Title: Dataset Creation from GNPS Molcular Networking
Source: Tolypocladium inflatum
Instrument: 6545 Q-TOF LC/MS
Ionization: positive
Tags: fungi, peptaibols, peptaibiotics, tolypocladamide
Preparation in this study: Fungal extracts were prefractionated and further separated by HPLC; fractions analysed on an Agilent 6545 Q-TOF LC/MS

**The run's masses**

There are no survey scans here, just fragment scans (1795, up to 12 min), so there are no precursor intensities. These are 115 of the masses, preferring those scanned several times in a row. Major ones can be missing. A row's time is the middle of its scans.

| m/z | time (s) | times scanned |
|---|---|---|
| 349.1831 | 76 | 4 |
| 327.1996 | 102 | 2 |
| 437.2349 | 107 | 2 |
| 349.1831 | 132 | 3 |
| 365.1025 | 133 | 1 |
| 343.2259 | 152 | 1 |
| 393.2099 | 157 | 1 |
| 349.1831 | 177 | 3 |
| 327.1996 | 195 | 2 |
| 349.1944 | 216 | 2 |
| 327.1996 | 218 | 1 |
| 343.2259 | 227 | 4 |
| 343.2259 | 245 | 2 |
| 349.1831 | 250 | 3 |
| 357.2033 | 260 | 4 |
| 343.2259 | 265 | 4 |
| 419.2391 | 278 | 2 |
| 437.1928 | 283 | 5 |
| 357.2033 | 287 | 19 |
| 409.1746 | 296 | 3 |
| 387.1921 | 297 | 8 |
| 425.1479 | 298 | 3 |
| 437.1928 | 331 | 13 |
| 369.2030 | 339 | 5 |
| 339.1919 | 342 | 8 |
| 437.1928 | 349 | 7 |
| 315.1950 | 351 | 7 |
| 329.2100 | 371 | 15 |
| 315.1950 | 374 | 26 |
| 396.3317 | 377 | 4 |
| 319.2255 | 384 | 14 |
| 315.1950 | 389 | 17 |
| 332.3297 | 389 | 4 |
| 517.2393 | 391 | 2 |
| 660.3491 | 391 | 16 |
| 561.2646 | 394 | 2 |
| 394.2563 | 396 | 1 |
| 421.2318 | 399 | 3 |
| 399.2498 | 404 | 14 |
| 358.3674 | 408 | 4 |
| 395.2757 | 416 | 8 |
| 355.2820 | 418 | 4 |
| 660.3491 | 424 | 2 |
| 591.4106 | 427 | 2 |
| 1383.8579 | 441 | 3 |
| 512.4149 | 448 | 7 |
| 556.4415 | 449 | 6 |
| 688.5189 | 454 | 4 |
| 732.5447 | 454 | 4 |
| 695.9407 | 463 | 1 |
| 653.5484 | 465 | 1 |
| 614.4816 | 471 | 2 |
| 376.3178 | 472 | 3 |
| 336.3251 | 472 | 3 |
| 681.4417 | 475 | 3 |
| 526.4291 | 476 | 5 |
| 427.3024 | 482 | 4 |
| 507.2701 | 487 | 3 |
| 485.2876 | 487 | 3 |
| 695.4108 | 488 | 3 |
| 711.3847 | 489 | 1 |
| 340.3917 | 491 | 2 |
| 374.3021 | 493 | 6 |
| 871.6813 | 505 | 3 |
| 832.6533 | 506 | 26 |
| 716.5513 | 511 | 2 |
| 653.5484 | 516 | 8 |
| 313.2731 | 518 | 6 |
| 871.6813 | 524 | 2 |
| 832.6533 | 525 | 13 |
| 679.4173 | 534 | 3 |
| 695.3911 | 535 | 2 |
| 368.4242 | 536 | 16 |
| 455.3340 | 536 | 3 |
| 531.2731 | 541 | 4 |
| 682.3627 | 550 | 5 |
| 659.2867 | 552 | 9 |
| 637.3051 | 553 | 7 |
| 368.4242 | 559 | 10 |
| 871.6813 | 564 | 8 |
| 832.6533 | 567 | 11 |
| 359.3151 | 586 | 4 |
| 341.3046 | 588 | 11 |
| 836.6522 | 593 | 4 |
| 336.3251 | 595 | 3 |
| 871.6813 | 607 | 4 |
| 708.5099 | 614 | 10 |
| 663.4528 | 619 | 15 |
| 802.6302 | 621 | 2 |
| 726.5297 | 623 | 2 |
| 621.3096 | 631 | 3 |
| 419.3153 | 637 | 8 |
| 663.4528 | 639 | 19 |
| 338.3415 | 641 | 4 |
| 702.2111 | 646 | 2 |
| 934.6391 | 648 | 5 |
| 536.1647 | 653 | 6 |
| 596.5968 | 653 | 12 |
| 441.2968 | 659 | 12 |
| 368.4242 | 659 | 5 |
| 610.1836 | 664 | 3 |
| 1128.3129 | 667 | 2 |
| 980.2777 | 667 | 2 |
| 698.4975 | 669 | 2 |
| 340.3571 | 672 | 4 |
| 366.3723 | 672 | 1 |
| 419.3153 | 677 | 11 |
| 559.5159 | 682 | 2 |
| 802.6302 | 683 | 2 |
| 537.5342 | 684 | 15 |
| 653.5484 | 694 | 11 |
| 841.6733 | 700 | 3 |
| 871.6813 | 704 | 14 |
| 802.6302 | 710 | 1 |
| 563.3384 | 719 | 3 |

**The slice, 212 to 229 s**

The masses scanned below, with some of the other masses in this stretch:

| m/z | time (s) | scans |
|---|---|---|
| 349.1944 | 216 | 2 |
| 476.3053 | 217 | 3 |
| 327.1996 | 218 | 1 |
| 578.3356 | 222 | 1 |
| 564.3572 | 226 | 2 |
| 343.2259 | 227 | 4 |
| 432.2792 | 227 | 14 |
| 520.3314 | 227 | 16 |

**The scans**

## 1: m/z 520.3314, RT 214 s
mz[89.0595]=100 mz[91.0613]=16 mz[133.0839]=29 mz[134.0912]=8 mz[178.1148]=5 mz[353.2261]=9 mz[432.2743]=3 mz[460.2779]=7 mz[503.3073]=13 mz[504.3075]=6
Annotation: [M+NH4]+ of C22H46O12, probably undecaethylene glycol, OCCOCCOCCOCCOCCOCCOCCOCCOCCOCCOCCO. This scan alone may not settle the call. Confidence 0.81.
Peak assignments:
- m/z 89.0595 C4H9O2+ from *CCOCCO
- m/z 503.3073 C22H47O12+ (loss of NH3)
Candidates for C22H46O12 [M+NH4]+, with the chance of each:
- undecaethylene glycol, OCCOCCOCCOCCOCCOCCOCCOCCOCCOCCOCCO, p=0.81
- CCOC(O)COCCOCCOCCOCCOCCOCCOCCOCCOCCO, p=0.06
- something else, p=0.13

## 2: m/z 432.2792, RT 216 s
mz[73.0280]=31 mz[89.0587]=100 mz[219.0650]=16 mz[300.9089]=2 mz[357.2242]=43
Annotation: Tentative composition C18H42NO10+. This scan alone may not settle the call. Confidence 0.90.
Peak assignments:
- m/z 73.0280 C3H5O2+
- m/z 89.0587 C4H9O2+

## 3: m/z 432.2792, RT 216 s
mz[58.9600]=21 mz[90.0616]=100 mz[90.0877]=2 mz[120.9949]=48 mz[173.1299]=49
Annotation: Tentative composition C18H42NO10+. This scan alone may not settle the call. Some main peaks are unassigned, so the spectrum may be mixed.

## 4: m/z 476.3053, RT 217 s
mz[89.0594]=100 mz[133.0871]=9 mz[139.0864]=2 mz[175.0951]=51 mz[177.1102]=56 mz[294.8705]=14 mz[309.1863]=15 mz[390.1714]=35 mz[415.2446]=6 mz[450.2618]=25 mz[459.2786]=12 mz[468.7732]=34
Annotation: [M+NH4]+ of C20H42O11, probably decaethylene glycol, OCCOCCOCCOCCOCCOCCOCCOCCOCCOCCO. Some main peaks are unassigned, so the spectrum may be mixed.

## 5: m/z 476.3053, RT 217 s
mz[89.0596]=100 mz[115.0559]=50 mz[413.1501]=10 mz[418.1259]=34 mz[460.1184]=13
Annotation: Tentatively decaethylene glycol, OCCOCCOCCOCCOCCOCCOCCOCCOCCOCCO (C20H42O11, [M+NH4]+). Confidence 0.65.
Peak assignments:
- m/z 89.0596 C4H9O2+
Candidates for C20H42O11 [M+NH4]+, with the chance of each:
- decaethylene glycol, OCCOCCOCCOCCOCCOCCOCCOCCOCCOCCO, p=0.65
- something else, p=0.35

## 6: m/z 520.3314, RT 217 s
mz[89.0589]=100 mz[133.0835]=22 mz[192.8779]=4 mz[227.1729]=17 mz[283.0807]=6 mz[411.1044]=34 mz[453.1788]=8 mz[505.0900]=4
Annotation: [M+NH4]+ of C22H46O12, probably undecaethylene glycol, OCCOCCOCCOCCOCCOCCOCCOCCOCCOCCOCCO. Confidence 0.83.
Peak assignments:
- m/z 89.0589 C4H9O2+ from *CCOCCO
Candidates for C22H46O12 [M+NH4]+, with the chance of each:
- undecaethylene glycol, OCCOCCOCCOCCOCCOCCOCCOCCOCCOCCOCCO, p=0.83
- something else, p=0.17

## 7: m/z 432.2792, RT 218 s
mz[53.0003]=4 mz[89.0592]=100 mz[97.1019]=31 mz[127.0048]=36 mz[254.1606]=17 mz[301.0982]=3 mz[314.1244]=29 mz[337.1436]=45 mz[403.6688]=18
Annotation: Tentative composition C18H42NO10+. This scan alone may not settle the call. Confidence 0.88.
Peak assignments:
- m/z 89.0592 C4H9O2+
- m/z 97.1019 C7H13+
- m/z 254.1606 C10H24NO6+

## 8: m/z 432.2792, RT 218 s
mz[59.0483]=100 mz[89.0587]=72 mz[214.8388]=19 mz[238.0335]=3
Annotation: Tentative composition C18H42NO10+. This scan alone may not settle the call. Confidence 0.89.
Peak assignments:
- m/z 59.0483 C3H7O+
- m/z 89.0587 C4H9O2+

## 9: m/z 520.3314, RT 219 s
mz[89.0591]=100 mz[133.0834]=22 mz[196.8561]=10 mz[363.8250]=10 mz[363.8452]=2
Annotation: Tentatively undecaethylene glycol, OCCOCCOCCOCCOCCOCCOCCOCCOCCOCCOCCO (C22H46O12, [M+NH4]+). Confidence 0.65. Class: Organooxygen compounds.
Peak assignments:
- m/z 89.0591 C4H9O2+
Candidates for C22H46O12 [M+NH4]+, with the chance of each:
- undecaethylene glycol, OCCOCCOCCOCCOCCOCCOCCOCCOCCOCCOCCO, p=0.65
- CCOC(O)COCCOCCOCCOCCOCCOCCOCCOCCOCCO, p=0.04
- something else, p=0.31

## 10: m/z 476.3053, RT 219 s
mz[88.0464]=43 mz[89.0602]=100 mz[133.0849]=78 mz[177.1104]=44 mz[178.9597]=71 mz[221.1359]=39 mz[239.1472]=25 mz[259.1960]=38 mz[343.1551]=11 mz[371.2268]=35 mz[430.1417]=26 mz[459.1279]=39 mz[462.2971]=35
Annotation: [M+NH4]+ of C20H42O11, probably decaethylene glycol, OCCOCCOCCOCCOCCOCCOCCOCCOCCOCCO. Some main peaks are unassigned, so the spectrum may be mixed.

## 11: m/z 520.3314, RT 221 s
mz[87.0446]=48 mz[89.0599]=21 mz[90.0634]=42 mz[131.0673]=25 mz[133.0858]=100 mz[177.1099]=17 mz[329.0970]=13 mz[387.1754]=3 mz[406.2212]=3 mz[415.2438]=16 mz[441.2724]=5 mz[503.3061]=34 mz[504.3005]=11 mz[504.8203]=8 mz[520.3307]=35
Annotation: [M+NH4]+ of C22H46O12, probably undecaethylene glycol, OCCOCCOCCOCCOCCOCCOCCOCCOCCOCCOCCO. Confidence 0.90. Class: Organooxygen compounds. This scan alone may not settle the call.
Peak assignments:
- m/z 87.0446 C4H7O2+
- m/z 89.0599 C4H9O2+ from *CCOCCO
- m/z 133.0858 C6H13O3+ from *CCOCCOCCO
- m/z 503.3061 C22H47O12+ (loss of NH3)
- m/z 504.3005 C21H46NO12+ (loss of CH4)
- m/z 520.3307 C22H50NO12+ precursor
Candidates for C22H46O12 [M+NH4]+, with the chance of each:
- undecaethylene glycol, OCCOCCOCCOCCOCCOCCOCCOCCOCCOCCOCCO, p=0.90
- something else, p=0.10

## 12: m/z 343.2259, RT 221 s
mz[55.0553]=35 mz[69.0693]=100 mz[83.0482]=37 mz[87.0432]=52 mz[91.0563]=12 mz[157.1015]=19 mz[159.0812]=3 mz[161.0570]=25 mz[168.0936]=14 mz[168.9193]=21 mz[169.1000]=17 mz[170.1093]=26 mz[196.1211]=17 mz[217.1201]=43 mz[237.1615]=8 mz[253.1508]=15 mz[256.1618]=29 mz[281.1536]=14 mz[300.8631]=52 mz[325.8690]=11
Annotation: Ion formula C22H31O3+; adduct and structure open. This scan alone may not settle the call. Confidence 0.91.
Peak assignments:
- m/z 69.0693 C5H9+
- m/z 83.0482 C5H7O+
- m/z 87.0432 C4H7O2+
- m/z 157.1015 C12H13+
- m/z 168.0936 C13H12+•
- m/z 169.1000 C13H13+
- m/z 170.1093 C13H14+•
- m/z 281.1536 C19H21O2+
Candidates for C22H30O3 [M+H]+, with the chance of each:
- megestrol, CC(=O)C1(O)CCC2C3C=C(C)C4=CC(=O)CCC4(C)C3CCC21C, p=0.19
- something else, p=0.81

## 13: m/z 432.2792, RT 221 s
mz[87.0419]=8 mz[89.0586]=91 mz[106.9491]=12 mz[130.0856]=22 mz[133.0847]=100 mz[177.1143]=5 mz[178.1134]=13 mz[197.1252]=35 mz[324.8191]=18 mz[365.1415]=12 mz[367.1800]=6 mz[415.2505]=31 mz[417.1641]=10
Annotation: Ion formula C18H42NO10+; adduct and structure open. This scan alone may not settle the call.

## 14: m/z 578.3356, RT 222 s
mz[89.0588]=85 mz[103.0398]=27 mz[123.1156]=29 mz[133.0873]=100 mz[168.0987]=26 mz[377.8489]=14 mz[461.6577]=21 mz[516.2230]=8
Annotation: Fragments with one fitting formula: 103.0398 C4H7O3+, 89.0588 C4H9O2+. Commonly read as 89.0588 (polyethylene glycol unit), though other structures fit.

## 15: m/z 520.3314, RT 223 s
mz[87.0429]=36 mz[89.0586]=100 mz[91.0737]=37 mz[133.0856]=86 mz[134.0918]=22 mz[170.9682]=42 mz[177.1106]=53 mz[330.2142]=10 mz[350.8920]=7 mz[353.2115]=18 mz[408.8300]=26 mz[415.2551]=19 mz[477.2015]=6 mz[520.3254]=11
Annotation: Tentatively undecaethylene glycol, OCCOCCOCCOCCOCCOCCOCCOCCOCCOCCOCCO (C22H46O12, [M+NH4]+). Confidence 0.61. Class: Organooxygen compounds. This scan alone may not settle the call.
Peak assignments:
- m/z 87.0429 C4H7O2+
- m/z 89.0586 C4H9O2+
- m/z 133.0856 C6H13O3+
- m/z 415.2551 C18H39O10+
Candidates for C22H46O12 [M+NH4]+, with the chance of each:
- undecaethylene glycol, OCCOCCOCCOCCOCCOCCOCCOCCOCCOCCOCCO, p=0.61
- CCOC(O)COCCOCCOCCOCCOCCOCCOCCOCCOCCO, p=0.03
- something else, p=0.36

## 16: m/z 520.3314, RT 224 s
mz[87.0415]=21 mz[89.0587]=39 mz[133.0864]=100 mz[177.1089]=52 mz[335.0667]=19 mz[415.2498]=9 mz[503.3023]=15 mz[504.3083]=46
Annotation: Tentatively undecaethylene glycol, OCCOCCOCCOCCOCCOCCOCCOCCOCCOCCOCCO (C22H46O12, [M+NH4]+). Confidence 0.61. Class: Organooxygen compounds. This scan alone may not settle the call.
Peak assignments:
- m/z 89.0587 C4H9O2+
- m/z 133.0864 C6H13O3+
- m/z 503.3023 C22H47O12+ (loss of NH3)
Candidates for C22H46O12 [M+NH4]+, with the chance of each:
- undecaethylene glycol, OCCOCCOCCOCCOCCOCCOCCOCCOCCOCCOCCO, p=0.61
- CCOC(O)COCCOCCOCCOCCOCCOCCOCCOCCOCCO, p=0.03
- something else, p=0.36

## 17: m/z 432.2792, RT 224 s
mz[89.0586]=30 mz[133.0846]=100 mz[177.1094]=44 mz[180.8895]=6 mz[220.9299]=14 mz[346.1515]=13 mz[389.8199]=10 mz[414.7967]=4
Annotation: Tentative composition C18H42NO10+. This scan alone may not settle the call.

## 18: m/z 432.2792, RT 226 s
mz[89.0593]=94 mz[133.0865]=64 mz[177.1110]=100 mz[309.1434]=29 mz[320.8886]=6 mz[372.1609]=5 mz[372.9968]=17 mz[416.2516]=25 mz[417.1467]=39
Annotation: Tentatively Nonaethylene glycol, OCCOCCOCCOCCOCCOCCOCCOCCOCCO (C18H38O10, [M+NH4]+). Confidence 0.55. Class: Organooxygen compounds.
Peak assignments:
- m/z 89.0593 C4H9O2+
- m/z 133.0865 C6H13O3+
- m/z 177.1110 C8H17O4+
Candidates for C18H38O10 [M+NH4]+, with the chance of each:
- Nonaethylene glycol, OCCOCCOCCOCCOCCOCCOCCOCCOCCO, p=0.55
- something else, p=0.45

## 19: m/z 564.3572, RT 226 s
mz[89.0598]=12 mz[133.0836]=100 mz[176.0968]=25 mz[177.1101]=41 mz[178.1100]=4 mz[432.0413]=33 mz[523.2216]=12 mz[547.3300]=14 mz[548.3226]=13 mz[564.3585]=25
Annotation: Ion formula C24H54NO13+; adduct and structure open. This scan alone may not settle the call. Some main peaks are unassigned, so the spectrum may be mixed.

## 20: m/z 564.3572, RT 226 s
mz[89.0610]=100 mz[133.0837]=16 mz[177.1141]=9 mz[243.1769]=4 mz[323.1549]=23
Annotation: Ion formula C24H54NO13+; adduct and structure open.

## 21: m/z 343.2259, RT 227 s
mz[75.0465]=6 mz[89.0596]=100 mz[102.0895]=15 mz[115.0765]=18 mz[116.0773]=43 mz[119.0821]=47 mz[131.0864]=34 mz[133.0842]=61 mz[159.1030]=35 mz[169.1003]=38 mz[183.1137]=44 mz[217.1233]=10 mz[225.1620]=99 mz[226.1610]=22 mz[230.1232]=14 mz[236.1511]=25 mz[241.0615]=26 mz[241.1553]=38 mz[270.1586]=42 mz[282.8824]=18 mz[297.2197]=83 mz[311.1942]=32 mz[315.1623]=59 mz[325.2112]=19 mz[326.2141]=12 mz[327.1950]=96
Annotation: Ion formula C22H31O3+; adduct and structure open.

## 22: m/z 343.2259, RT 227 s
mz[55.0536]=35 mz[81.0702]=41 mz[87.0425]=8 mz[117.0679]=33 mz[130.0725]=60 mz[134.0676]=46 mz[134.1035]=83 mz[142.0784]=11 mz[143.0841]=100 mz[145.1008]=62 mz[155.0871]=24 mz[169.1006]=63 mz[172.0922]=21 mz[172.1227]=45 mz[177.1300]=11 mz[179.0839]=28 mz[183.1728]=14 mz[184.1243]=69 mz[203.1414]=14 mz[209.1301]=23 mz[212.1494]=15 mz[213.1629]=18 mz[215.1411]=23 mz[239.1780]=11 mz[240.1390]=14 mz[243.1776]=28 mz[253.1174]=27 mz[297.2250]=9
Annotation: Tentative composition C22H31O3+.

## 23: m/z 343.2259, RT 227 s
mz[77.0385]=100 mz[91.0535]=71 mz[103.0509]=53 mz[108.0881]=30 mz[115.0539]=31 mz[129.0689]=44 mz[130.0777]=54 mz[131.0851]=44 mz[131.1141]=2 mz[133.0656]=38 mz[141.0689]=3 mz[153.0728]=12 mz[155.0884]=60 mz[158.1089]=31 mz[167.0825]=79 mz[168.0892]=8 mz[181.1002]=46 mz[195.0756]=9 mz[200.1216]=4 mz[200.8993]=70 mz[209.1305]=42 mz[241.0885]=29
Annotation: Tentative composition C22H31O3+. Confidence 0.78.
Peak assignments:
- m/z 77.0385 C6H5+
- m/z 91.0535 C7H7+
- m/z 115.0539 C9H7+
- m/z 129.0689 C10H9+
- m/z 130.0777 C10H10+•
- m/z 131.0851 C10H11+
- m/z 133.0656 C9H9O+
- m/z 158.1089 C12H14+•
- m/z 181.1002 C14H13+

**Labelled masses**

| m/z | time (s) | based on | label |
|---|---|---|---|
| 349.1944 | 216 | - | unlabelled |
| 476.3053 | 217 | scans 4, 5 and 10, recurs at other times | likely decaethylene glycol, C20H42O11 [M+NH4]+ (the spectrum may be mixed), usually a lab contaminant (perhaps background, or a peak's tail) |
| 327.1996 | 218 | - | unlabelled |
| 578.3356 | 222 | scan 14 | unlabelled |
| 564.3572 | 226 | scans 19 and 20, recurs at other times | probably C24H54NO13+ (the spectrum may be mixed) (perhaps background, or a peak's tail) |
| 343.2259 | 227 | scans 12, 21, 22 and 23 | probably C22H31O3+ |
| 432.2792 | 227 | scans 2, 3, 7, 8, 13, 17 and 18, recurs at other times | tentatively Nonaethylene glycol, C18H38O10 [M+NH4]+, usually a lab contaminant (perhaps background, or a peak's tail) |
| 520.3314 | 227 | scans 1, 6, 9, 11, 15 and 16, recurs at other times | likely undecaethylene glycol, C22H46O12 [M+NH4]+, usually a lab contaminant (perhaps background, or a peak's tail) |